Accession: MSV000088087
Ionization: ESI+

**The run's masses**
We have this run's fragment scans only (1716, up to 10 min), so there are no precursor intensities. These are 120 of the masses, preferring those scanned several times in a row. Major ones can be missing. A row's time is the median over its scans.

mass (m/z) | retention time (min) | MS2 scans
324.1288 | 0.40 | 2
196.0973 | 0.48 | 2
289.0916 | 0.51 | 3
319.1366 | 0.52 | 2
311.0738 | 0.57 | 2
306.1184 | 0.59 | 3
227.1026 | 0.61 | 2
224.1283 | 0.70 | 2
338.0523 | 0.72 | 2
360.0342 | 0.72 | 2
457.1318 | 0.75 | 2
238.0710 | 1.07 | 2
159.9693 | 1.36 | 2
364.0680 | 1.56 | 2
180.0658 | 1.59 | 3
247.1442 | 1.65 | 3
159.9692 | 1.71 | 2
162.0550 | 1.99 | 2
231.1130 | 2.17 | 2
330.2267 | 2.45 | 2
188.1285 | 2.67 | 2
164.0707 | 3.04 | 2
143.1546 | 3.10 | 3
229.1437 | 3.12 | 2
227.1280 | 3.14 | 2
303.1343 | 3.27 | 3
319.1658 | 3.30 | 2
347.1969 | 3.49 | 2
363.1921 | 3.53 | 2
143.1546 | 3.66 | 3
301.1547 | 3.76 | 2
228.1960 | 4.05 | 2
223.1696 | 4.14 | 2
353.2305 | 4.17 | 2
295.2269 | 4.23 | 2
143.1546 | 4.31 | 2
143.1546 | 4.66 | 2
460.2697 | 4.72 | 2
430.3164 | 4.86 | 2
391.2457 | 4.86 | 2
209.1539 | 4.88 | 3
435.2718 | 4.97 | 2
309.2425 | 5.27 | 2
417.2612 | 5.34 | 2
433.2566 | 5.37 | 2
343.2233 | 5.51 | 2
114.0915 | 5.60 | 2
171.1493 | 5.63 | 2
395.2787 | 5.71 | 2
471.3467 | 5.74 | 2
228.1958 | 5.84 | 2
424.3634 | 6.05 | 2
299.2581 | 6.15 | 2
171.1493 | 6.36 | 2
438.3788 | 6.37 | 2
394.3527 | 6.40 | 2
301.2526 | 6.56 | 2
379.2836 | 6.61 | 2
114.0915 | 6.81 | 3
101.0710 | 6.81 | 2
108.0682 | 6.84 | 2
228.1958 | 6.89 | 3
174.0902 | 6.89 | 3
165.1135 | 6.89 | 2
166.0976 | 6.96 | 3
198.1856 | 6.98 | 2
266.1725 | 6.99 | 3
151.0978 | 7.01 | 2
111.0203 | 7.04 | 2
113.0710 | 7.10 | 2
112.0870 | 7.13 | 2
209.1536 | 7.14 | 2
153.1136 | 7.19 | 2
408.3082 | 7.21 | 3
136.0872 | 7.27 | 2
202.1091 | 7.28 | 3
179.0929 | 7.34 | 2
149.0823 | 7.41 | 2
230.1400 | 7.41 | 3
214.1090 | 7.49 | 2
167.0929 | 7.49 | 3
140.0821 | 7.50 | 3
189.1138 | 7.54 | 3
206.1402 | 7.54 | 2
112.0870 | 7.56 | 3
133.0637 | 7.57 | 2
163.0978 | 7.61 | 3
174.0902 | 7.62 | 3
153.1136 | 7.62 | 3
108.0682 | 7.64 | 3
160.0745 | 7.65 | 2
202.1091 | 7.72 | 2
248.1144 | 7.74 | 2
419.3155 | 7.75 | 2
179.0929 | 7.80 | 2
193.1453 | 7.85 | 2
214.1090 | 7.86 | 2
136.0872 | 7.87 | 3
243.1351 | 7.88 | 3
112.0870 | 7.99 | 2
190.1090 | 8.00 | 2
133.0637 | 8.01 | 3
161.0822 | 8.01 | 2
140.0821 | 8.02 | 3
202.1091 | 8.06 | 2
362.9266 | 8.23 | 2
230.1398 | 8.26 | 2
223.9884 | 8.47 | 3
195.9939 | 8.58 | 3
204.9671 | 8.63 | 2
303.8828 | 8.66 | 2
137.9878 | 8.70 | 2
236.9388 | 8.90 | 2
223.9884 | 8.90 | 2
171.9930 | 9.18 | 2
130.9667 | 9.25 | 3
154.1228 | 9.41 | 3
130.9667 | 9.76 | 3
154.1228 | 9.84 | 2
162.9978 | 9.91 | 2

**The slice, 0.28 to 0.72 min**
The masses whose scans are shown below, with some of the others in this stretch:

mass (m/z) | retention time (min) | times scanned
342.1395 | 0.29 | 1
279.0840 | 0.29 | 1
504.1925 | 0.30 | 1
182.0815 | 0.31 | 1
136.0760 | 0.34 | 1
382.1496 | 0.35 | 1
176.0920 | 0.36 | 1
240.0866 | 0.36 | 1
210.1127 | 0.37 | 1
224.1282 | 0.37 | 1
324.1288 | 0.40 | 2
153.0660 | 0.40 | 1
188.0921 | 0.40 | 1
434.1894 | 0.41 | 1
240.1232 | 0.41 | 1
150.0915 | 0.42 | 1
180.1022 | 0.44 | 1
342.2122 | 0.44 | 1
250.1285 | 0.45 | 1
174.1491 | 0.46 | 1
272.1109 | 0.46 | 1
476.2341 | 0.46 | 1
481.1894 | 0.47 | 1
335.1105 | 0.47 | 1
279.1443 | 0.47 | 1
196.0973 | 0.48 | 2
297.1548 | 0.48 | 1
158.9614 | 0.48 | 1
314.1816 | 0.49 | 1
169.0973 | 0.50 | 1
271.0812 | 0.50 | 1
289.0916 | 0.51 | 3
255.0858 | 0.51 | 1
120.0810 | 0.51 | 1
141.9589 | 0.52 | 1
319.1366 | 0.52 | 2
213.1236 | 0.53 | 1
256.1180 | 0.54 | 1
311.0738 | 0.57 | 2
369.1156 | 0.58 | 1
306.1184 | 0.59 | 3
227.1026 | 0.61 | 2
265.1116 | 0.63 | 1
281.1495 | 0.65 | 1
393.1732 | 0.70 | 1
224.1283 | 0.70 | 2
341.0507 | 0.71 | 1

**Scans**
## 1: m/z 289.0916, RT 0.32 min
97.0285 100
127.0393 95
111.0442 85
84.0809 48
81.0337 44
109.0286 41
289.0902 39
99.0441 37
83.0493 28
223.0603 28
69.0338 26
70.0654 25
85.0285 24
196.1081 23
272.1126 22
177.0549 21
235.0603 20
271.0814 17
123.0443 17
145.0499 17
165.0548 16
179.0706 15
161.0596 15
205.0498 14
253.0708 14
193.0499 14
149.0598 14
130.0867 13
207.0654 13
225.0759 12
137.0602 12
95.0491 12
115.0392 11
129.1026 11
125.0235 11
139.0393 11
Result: Precursor loses H2O to 271.0814, 3 H2O to 235.0603, C6H10O5 to 127.0393, C6H12O6 to 109.0286. By mass alone: 145.0499 C6H9O4+, 139.0393 C7H7O3+, 137.0602 C8H9O2+, 130.0867 C6H12NO2+, 127.0393 C6H7O3+, 125.0235 C6H5O3+, 123.0443 C7H7O2+, 115.0392 C5H7O3+, 111.0442 C6H7O2+, 109.0286 C6H5O2+, 99.0441 C5H7O2+, 97.0285 C5H5O2+, 95.0491 C6H7O+, 85.0285 C4H5O2+, 84.0809 C5H10N+, 83.0493 C5H7O+, 81.0337 C5H5O+, 70.0654 C4H8N+, 69.0338 C4H5O+.

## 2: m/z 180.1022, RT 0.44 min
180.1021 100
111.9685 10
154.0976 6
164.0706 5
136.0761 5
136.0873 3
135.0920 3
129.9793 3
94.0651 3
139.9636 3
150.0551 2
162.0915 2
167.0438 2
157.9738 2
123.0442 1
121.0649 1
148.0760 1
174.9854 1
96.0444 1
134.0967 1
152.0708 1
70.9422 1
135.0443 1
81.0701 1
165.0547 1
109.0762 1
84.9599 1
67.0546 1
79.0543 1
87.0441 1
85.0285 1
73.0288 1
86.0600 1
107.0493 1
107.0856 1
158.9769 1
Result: C10H14NO2+; most likely C10H13NO2 as [M+H]+. No structure assigned.

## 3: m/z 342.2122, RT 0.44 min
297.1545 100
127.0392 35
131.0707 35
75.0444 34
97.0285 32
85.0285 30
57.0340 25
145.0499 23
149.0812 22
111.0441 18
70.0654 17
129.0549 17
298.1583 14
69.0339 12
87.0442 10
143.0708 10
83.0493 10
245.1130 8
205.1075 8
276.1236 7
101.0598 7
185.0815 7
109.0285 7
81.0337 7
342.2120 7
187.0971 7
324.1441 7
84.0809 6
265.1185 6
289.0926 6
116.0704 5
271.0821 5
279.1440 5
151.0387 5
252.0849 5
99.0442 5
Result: C14H32NO8+; most likely C14H28O8 as [M+NH4]+. No structure assigned.
Peaks:
  57.0340 C3H5O+
  69.0339 C4H5O+
  75.0444 C3H7O2+
  81.0337 C5H5O+
  83.0493 C5H7O+
  85.0285 C4H5O2+
  87.0442 C4H7O2+
  97.0285 C5H5O2+
  99.0442 C5H7O2+
  101.0598 C5H9O2+
  109.0285 C6H5O2+
  111.0441 C6H7O2+
  127.0392 C6H7O3+
  129.0549 C6H9O3+
  131.0707 C6H11O3+
  143.0708 C7H11O3+
  145.0499 C6H9O4+
  149.0812 C6H13O4+
  151.0387 C8H7O3+
  185.0815 C9H13O4+
  187.0971 C9H15O4+
  279.1440 C12H23O7+
  297.1545 C12H25O8+ (loss of C2H7N)
  342.2120 precursor

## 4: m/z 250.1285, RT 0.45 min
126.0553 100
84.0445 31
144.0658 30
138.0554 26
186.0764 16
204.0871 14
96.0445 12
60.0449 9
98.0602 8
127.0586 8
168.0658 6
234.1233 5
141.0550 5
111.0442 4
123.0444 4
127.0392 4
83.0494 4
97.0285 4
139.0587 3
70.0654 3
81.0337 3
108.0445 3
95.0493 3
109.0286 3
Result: Tentatively CCOC1OC(CO)C(O)C(O)C1NC(C)=O (C10H19NO6, [M+H]+). Class: Organooxygen compounds.
Peaks:
  60.0449 C2H6NO+
  84.0445 C4H6NO+
  96.0445 C5H6NO+
  98.0602 C5H8NO+
  111.0442 C6H7O2+
  123.0444 C7H7O2+
  126.0553 C6H8NO2+
  138.0554 C7H8NO2+
  141.0550 C7H9O3+
  144.0658 C6H10NO3+
  168.0658 C8H10NO3+
  186.0764 C8H12NO4+
  204.0871 C8H14NO5+ (loss of C2H6O)
Structure candidates for C10H19NO6 [M+H]+, most likely first:
  CCOC1OC(CO)C(O)C(O)C1NC(C)=O (0.69)
  other (0.31)

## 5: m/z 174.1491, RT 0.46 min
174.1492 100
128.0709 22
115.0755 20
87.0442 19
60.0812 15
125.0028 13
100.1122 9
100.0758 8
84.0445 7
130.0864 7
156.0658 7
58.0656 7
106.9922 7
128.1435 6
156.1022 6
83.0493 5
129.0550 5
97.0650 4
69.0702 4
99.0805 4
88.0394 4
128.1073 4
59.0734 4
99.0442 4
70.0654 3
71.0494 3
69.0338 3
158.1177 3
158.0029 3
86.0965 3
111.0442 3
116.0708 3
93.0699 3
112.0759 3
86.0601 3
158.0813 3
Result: Ion formula C9H20NO2+; adduct and structure open.
Peaks:
  58.0656 C3H8N+
  60.0812 C3H10N+
  69.0338 C4H5O+
  69.0702 C5H9+
  70.0654 C4H8N+
  71.0494 C4H7O+
  83.0493 C5H7O+
  84.0445 C4H6NO+
  86.0601 C4H8NO+ (loss of C5H12O)
  86.0965 C5H12N+ (loss of C4H8O2)
  87.0442 C4H7O2+ (loss of C5H13N)
  88.0394 C3H6NO2+ (loss of C6H14)
  93.0699 C7H9+
  97.0650 C6H9O+
  99.0805 C6H11O+ (loss of C3H9NO)
  100.0758 C5H10NO+ (loss of C4H10O)
  100.1122 C6H14N+ (loss of C3H6O2)
  112.0759 C6H10NO+
  115.0755 C6H11O2+ (loss of C3H9N)
  116.0708 C5H10NO2+ (loss of C4H10)
  128.1073 C7H14NO+ (loss of C2H6O)
  128.1435 C8H18N+ (loss of CH2O2)
  130.0864 C6H12NO2+ (loss of C3H8)
  158.1177 C8H16NO2+ (loss of CH4)
  174.1492 precursor
Structure candidates for C9H20NO2 [M]+, most likely first:
  Butyrylcholine, CCCC(=O)OCC[N+](C)(C)C (0.08)
  [(2R)-2-hydroxy-4-oxohexyl]-trimethylazanium, CCC(=O)CC(O)C[N+](C)(C)C (0.04)
  other (0.88)

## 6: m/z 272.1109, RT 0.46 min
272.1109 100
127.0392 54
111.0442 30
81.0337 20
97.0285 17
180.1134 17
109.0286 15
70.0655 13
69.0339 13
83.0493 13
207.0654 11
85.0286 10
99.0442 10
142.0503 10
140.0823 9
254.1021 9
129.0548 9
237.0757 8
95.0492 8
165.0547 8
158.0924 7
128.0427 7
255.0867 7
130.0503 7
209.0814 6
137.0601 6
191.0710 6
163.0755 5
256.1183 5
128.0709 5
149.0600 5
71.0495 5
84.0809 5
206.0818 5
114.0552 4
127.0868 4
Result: Elutes with scan 4, and together they fit one molecule, C10H19NO6, as [M+H]+ there and [M+Na]+ here. From this scan alone: By mass alone: 140.0823 C6H10N3O+, 130.0503 C5H8NO3+, 129.0548 C6H9O3+, 128.0709 C6H10NO2+, 127.0868 C6H11N2O+, 114.0552 C5H8NO2+, 99.0442 C5H7O2+, 95.0492 C6H7O+, 85.0286 C4H5O2+, 84.0809 C5H10N+, 83.0493 C5H7O+, 81.0337 C5H5O+, 71.0495 C4H7O+, 70.0655 C4H8N+, 69.0339 C4H5O+.

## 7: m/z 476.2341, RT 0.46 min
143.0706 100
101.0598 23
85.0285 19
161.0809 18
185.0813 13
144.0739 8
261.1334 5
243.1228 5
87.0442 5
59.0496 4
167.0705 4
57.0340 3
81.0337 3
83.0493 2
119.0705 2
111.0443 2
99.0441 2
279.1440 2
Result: C18H38NO13+; most likely C18H34O13 as [M+NH4]+. No structure assigned.
Peaks:
  59.0496 C3H7O+
  85.0285 C4H5O2+
  87.0442 C4H7O2+
  101.0598 C5H9O2+
  143.0706 C7H11O3+
  161.0809 C7H13O4+
  167.0705 C9H11O3+
  185.0813 C9H13O4+
  243.1228 C12H19O5+
  261.1334 C12H21O6+

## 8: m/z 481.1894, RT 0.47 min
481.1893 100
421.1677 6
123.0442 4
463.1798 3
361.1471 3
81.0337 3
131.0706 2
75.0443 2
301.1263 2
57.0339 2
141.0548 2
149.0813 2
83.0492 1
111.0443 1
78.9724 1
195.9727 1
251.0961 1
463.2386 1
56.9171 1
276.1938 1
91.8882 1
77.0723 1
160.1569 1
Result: Elutes with scan 7, and together they fit one molecule, C18H34O13, as [M+NH4]+ there and [M+Na]+ here. That would make the ion C18H34NaO13+.
Peaks:
  57.0339 C3H5O+
  75.0443 C3H7O2+
  81.0337 C5H5O+
  83.0492 C5H7O+
  111.0443 C6H7O2+
  123.0442 C7H7O2+
  131.0706 C6H11O3+
  141.0548 C7H9O3+
  149.0813 C6H13O4+
  301.1263 C12H22NaO7+
  361.1471 C14H26NaO9+
  421.1677 C16H30NaO11+ (loss of C2H4O2)
  463.1798 C18H32NaO12+ (loss of H2O)
  481.1893 precursor

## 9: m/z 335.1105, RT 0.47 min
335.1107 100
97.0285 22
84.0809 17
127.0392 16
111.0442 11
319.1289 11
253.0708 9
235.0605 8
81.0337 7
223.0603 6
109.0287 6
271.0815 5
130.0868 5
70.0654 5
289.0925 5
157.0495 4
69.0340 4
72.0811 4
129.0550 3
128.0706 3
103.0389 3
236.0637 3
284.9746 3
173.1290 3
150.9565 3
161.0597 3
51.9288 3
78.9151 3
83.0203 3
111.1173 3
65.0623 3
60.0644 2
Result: By mass alone: 173.1290 C8H17N2O2+, 130.0868 C6H12NO2+, 129.0550 C6H9O3+, 128.0706 C6H10NO2+, 127.0392 C6H7O3+, 111.1173 C8H15+, 111.0442 C6H7O2+, 109.0287 C6H5O2+, 103.0389 C4H7O3+, 97.0285 C5H5O2+, 84.0809 C5H10N+, 81.0337 C5H5O+, 72.0811 C4H10N+, 70.0654 C4H8N+, 69.0340 C4H5O+.

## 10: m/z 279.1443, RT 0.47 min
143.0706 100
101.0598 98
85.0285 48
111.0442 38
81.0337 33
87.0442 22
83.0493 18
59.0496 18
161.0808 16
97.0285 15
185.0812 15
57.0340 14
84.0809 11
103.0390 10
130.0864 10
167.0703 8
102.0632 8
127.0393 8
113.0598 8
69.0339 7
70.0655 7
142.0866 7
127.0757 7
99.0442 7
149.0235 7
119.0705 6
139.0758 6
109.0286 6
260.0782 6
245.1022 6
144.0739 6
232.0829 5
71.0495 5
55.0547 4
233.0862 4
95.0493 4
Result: By mass alone: 143.0706 C7H11O3+, 142.0866 C7H12NO2+, 130.0864 C6H12NO2+, 127.0757 C7H11O2+, 119.0705 C5H11O3+, 113.0598 C6H9O2+, 103.0390 C4H7O3+, 101.0598 C5H9O2+, 99.0442 C5H7O2+, 87.0442 C4H7O2+, 85.0285 C4H5O2+, 84.0809 C5H10N+, 83.0493 C5H7O+, 70.0655 C4H8N+, 69.0339 C4H5O+, 59.0496 C3H7O+, 57.0340 C3H5O+.

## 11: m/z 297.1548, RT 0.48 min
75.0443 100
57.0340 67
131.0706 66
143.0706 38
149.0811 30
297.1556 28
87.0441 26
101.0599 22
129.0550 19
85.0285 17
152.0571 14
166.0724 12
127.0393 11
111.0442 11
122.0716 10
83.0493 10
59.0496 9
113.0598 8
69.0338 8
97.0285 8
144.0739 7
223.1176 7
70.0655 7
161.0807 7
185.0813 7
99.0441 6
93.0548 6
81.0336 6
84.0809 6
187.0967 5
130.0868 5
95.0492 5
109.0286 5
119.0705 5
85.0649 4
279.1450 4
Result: Ion formula C12H25O8+; adduct and structure open.
Peaks:
  57.0340 C3H5O+
  59.0496 C3H7O+
  69.0338 C4H5O+
  75.0443 C3H7O2+
  81.0336 C5H5O+
  83.0493 C5H7O+
  85.0285 C4H5O2+
  85.0649 C5H9O+
  87.0441 C4H7O2+
  93.0548 C3H9O3+
  95.0492 C6H7O+
  97.0285 C5H5O2+
  99.0441 C5H7O2+
  101.0599 C5H9O2+
  109.0286 C6H5O2+
  111.0442 C6H7O2+
  113.0598 C6H9O2+
  119.0705 C5H11O3+
  127.0393 C6H7O3+
  129.0550 C6H9O3+
  131.0706 C6H11O3+
  143.0706 C7H11O3+
  149.0811 C6H13O4+
  161.0807 C7H13O4+
  185.0813 C9H13O4+
  187.0967 C9H15O4+
  223.1176 C9H19O6+ (loss of C3H6O2)
  279.1450 C12H23O7+ (loss of H2O)
  297.1556 precursor

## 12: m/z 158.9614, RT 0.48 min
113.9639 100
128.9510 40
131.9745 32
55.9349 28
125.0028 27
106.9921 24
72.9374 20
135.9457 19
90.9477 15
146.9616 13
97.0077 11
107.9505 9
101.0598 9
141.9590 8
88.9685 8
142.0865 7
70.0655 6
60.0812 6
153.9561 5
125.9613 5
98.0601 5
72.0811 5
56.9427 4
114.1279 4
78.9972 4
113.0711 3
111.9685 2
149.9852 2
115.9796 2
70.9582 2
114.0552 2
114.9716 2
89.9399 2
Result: Reads as salt cluster ion.

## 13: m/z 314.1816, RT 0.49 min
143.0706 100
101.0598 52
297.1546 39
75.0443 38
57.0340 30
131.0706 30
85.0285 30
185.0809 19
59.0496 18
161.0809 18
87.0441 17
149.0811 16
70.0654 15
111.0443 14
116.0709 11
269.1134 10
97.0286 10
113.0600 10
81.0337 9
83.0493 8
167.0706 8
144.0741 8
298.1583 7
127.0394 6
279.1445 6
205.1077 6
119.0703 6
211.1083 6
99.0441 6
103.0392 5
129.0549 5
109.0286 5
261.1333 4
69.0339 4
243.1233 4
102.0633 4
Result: Tentative composition C12H28NO8+. A better scan would help confirm this.
Peaks:
  57.0340 C3H5O+
  59.0496 C3H7O+
  69.0339 C4H5O+
  75.0443 C3H7O2+
  81.0337 C5H5O+
  83.0493 C5H7O+
  85.0285 C4H5O2+
  87.0441 C4H7O2+
  97.0286 C5H5O2+
  99.0441 C5H7O2+
  101.0598 C5H9O2+
  103.0392 C4H7O3+
  109.0286 C6H5O2+
  111.0443 C6H7O2+
  113.0600 C6H9O2+
  119.0703 C5H11O3+
  127.0394 C6H7O3+
  129.0549 C6H9O3+
  131.0706 C6H11O3+
  143.0706 C7H11O3+
  149.0811 C6H13O4+
  161.0809 C7H13O4+
  167.0706 C9H11O3+
  185.0809 C9H13O4+
  205.1077 C9H17O5+
  243.1233 C12H19O5+
  261.1333 C12H21O6+ (loss of 2 H2O + NH3)
  279.1445 C12H23O7+ (loss of H2O + NH3)
  297.1546 C12H25O8+ (loss of NH3)

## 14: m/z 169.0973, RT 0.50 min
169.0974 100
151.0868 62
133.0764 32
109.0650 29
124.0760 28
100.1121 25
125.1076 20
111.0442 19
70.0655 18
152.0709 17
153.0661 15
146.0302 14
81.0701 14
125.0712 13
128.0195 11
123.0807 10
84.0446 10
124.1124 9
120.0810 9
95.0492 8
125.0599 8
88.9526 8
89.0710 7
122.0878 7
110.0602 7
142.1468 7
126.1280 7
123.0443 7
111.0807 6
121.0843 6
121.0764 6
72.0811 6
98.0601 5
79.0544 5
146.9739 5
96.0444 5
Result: Ion formula C8H13N2O2+; adduct and structure open. A better scan would help confirm this.
Peaks:
  70.0655 C4H8N+ (loss of C4H5NO2)
  72.0811 C4H10N+ (loss of C4H3NO2)
  79.0544 C6H7+ (loss of C2H6N2O2)
  81.0701 C6H9+ (loss of C2H4N2O2)
  84.0446 C4H6NO+ (loss of C4H7NO)
  89.0710 C3H9N2O+ (loss of C5H4O)
  95.0492 C6H7O+ (loss of C2H6N2O)
  96.0444 C5H6NO+ (loss of C3H7NO)
  98.0601 C5H8NO+ (loss of C3H5NO)
  109.0650 C7H9O+ (loss of CH4N2O)
  110.0602 C6H8NO+ (loss of C2H5NO)
  111.0442 C6H7O2+ (loss of C2H6N2)
  111.0807 C7H11O+ (loss of CH2N2O)
  121.0764 C7H9N2+ (loss of CH4O2)
  123.0443 C7H7O2+ (loss of CH6N2)
  124.0760 C7H10NO+ (loss of CH3NO)
  125.0599 C7H9O2+ (loss of CH4N2)
  125.0712 C6H9N2O+ (loss of C2H4O)
  125.1076 C7H13N2+ (loss of CO2)
  133.0764 C8H9N2+ (loss of 2 H2O)
  151.0868 C8H11N2O+ (loss of H2O)
  152.0709 C8H10NO2+ (loss of NH3)
  153.0661 C7H9N2O2+ (loss of CH4)
  169.0974 precursor

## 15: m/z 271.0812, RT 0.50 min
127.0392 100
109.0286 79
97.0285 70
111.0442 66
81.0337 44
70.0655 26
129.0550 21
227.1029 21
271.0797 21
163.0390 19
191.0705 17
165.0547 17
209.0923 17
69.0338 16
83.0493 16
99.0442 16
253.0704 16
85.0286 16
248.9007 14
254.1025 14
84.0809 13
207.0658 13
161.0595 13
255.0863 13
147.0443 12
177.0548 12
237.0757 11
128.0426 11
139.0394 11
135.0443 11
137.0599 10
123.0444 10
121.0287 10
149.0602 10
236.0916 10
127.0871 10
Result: Level 4: C12H15O7+.
Peaks:
  69.0338 C4H5O+
  81.0337 C5H5O+
  83.0493 C5H7O+
  85.0286 C4H5O2+
  97.0285 C5H5O2+
  99.0442 C5H7O2+
  109.0286 C6H5O2+
  111.0442 C6H7O2+
  121.0287 C7H5O2+
  123.0444 C7H7O2+
  127.0392 C6H7O3+
  129.0550 C6H9O3+
  135.0443 C8H7O2+
  137.0599 C8H9O2+
  139.0394 C7H7O3+
  147.0443 C9H7O2+
  149.0602 C9H9O2+
  161.0595 C10H9O2+
  163.0390 C9H7O3+
  165.0547 C9H9O3+
  177.0548 C10H9O3+ (loss of C2H6O4)
  191.0705 C11H11O3+ (loss of CH4O4)
  207.0658 C11H11O4+ (loss of CH2O2 + H2O)
  253.0704 C12H13O6+ (loss of H2O)
  271.0797 precursor

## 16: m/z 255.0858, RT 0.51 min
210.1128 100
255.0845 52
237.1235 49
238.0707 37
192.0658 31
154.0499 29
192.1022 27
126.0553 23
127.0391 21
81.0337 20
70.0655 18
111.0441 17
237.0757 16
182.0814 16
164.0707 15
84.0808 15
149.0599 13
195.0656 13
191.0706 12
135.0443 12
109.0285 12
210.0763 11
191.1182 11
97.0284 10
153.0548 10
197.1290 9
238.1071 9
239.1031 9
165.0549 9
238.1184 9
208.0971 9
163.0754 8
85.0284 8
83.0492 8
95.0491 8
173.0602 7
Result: Precursor loses H2O to 237.0757, C2H4O2 to 195.0656, CH2O2 + H2O to 191.0706, C6H10O4 to 109.0285. By mass alone: 153.0548 C8H9O3+, 127.0391 C6H7O3+, 126.0553 C6H8NO2+, 111.0441 C6H7O2+, 109.0285 C6H5O2+, 97.0284 C5H5O2+, 95.0491 C6H7O+, 85.0284 C4H5O2+, 84.0808 C5H10N+, 83.0492 C5H7O+, 81.0337 C5H5O+, 70.0655 C4H8N+.

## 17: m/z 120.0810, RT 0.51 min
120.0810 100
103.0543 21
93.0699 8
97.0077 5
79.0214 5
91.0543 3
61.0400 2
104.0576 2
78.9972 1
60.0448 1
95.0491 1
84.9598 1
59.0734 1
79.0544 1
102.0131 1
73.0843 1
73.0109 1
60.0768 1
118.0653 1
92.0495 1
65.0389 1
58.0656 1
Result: Ion formula C8H10N+; adduct and structure open.
Peaks:
  91.0543 C7H7+ (loss of CH3N)
  93.0699 C7H9+ (loss of HCN)
  103.0543 C8H7+ (loss of NH3)
  120.0810 precursor

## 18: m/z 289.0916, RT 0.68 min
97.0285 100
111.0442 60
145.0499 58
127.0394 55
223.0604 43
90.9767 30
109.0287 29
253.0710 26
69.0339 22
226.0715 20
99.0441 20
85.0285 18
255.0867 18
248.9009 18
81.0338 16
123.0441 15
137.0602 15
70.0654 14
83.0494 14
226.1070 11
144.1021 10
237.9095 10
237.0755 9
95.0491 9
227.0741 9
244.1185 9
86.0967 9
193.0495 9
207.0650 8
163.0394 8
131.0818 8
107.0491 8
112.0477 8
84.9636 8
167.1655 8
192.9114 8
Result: Possibly a dimer of the ion at 145.0499. Precursor loses 2 H2O to 253.0710, C6H10O5 to 127.0394, C6H12O6 to 109.0287. By mass alone: 145.0499 C6H9O4+, 137.0602 C8H9O2+, 131.0818 C5H11N2O2+, 127.0394 C6H7O3+, 123.0441 C7H7O2+, 111.0442 C6H7O2+, 109.0287 C6H5O2+, 107.0491 C7H7O+, 99.0441 C5H7O2+, 97.0285 C5H5O2+, 95.0491 C6H7O+, 86.0967 C5H12N+, 85.0285 C4H5O2+, 83.0494 C5H7O+, 81.0338 C5H5O+, 70.0654 C4H8N+, 69.0339 C4H5O+.

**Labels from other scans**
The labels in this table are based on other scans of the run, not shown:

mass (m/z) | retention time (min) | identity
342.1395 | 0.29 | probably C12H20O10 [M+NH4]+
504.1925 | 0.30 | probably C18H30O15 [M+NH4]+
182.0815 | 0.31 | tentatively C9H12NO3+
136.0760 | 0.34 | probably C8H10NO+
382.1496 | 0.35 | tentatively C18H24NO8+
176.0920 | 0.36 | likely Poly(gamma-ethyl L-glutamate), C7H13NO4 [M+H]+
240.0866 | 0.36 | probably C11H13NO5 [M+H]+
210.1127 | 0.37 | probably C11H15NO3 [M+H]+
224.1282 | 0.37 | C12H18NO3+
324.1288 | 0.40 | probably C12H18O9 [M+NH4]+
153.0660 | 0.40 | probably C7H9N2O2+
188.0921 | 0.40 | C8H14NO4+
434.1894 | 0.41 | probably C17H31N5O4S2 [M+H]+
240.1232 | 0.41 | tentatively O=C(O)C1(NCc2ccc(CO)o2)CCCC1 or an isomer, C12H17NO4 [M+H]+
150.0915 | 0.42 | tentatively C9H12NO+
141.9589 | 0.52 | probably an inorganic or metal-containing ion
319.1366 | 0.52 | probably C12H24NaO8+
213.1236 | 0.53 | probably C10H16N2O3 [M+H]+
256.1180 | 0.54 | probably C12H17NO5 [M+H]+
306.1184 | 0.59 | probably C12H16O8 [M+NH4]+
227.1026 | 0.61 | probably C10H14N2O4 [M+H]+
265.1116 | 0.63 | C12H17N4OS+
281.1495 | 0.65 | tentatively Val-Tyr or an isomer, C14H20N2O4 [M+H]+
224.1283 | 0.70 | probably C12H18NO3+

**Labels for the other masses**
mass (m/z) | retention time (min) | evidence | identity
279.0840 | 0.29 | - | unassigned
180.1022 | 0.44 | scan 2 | probably C10H13NO2 [M+H]+
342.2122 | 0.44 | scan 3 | probably C14H28O8 [M+NH4]+
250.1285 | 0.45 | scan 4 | tentatively CCOC1OC(CO)C(O)C(O)C1NC(C)=O, C10H19NO6 [M+H]+
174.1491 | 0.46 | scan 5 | C9H20NO2+
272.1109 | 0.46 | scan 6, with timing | probably [M+Na]+ of the molecule that gives 250.1285 (tentatively CCOC1OC(CO)C(O)C(O)C1NC(C)=O)
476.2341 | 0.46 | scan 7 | probably C18H34O13 [M+NH4]+
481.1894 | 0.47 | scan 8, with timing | probably [M+Na]+ of the molecule that gives 476.2341 (C18H34O13)
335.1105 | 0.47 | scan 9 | unassigned
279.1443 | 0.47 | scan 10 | unassigned
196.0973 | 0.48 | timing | probably [M+H-NH3]+ of the molecule that gives 213.1236 (C10H16N2O3)
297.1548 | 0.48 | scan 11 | C12H25O8+
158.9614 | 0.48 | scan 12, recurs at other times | probably a salt cluster ion (perhaps background, or a peak's tail)
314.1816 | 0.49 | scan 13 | tentatively C12H28NO8+
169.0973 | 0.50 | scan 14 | probably C8H13N2O2+
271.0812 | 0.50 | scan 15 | C12H15O7+
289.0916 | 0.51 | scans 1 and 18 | unassigned
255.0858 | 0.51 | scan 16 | unassigned
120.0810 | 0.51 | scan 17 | C8H10N+
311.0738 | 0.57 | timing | probably [M+Na]+ of the molecule that gives 306.1184 (C12H16O8)
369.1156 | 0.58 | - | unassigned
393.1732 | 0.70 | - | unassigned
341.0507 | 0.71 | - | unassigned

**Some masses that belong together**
- At 0.45 min, 2 masses probably come from one molecule, tentatively CCOC1OC(CO)C(O)C(O)C1NC(C)=O (C10H19NO6): 250.1285 [M+H]+ and 272.1109 [M+Na]+.
- At 0.46 min, 2 masses probably come from one molecule, C18H34O13: 476.2341 [M+NH4]+ and 481.1894 [M+Na]+.
- At 0.53 min, 2 masses probably come from one molecule, C10H16N2O3: 213.1236 [M+H]+ and 196.0973 [M+H-NH3]+.
- At 0.59 min, 2 masses probably come from one molecule, C12H16O8: 306.1184 [M+NH4]+ and 311.0738 [M+Na]+.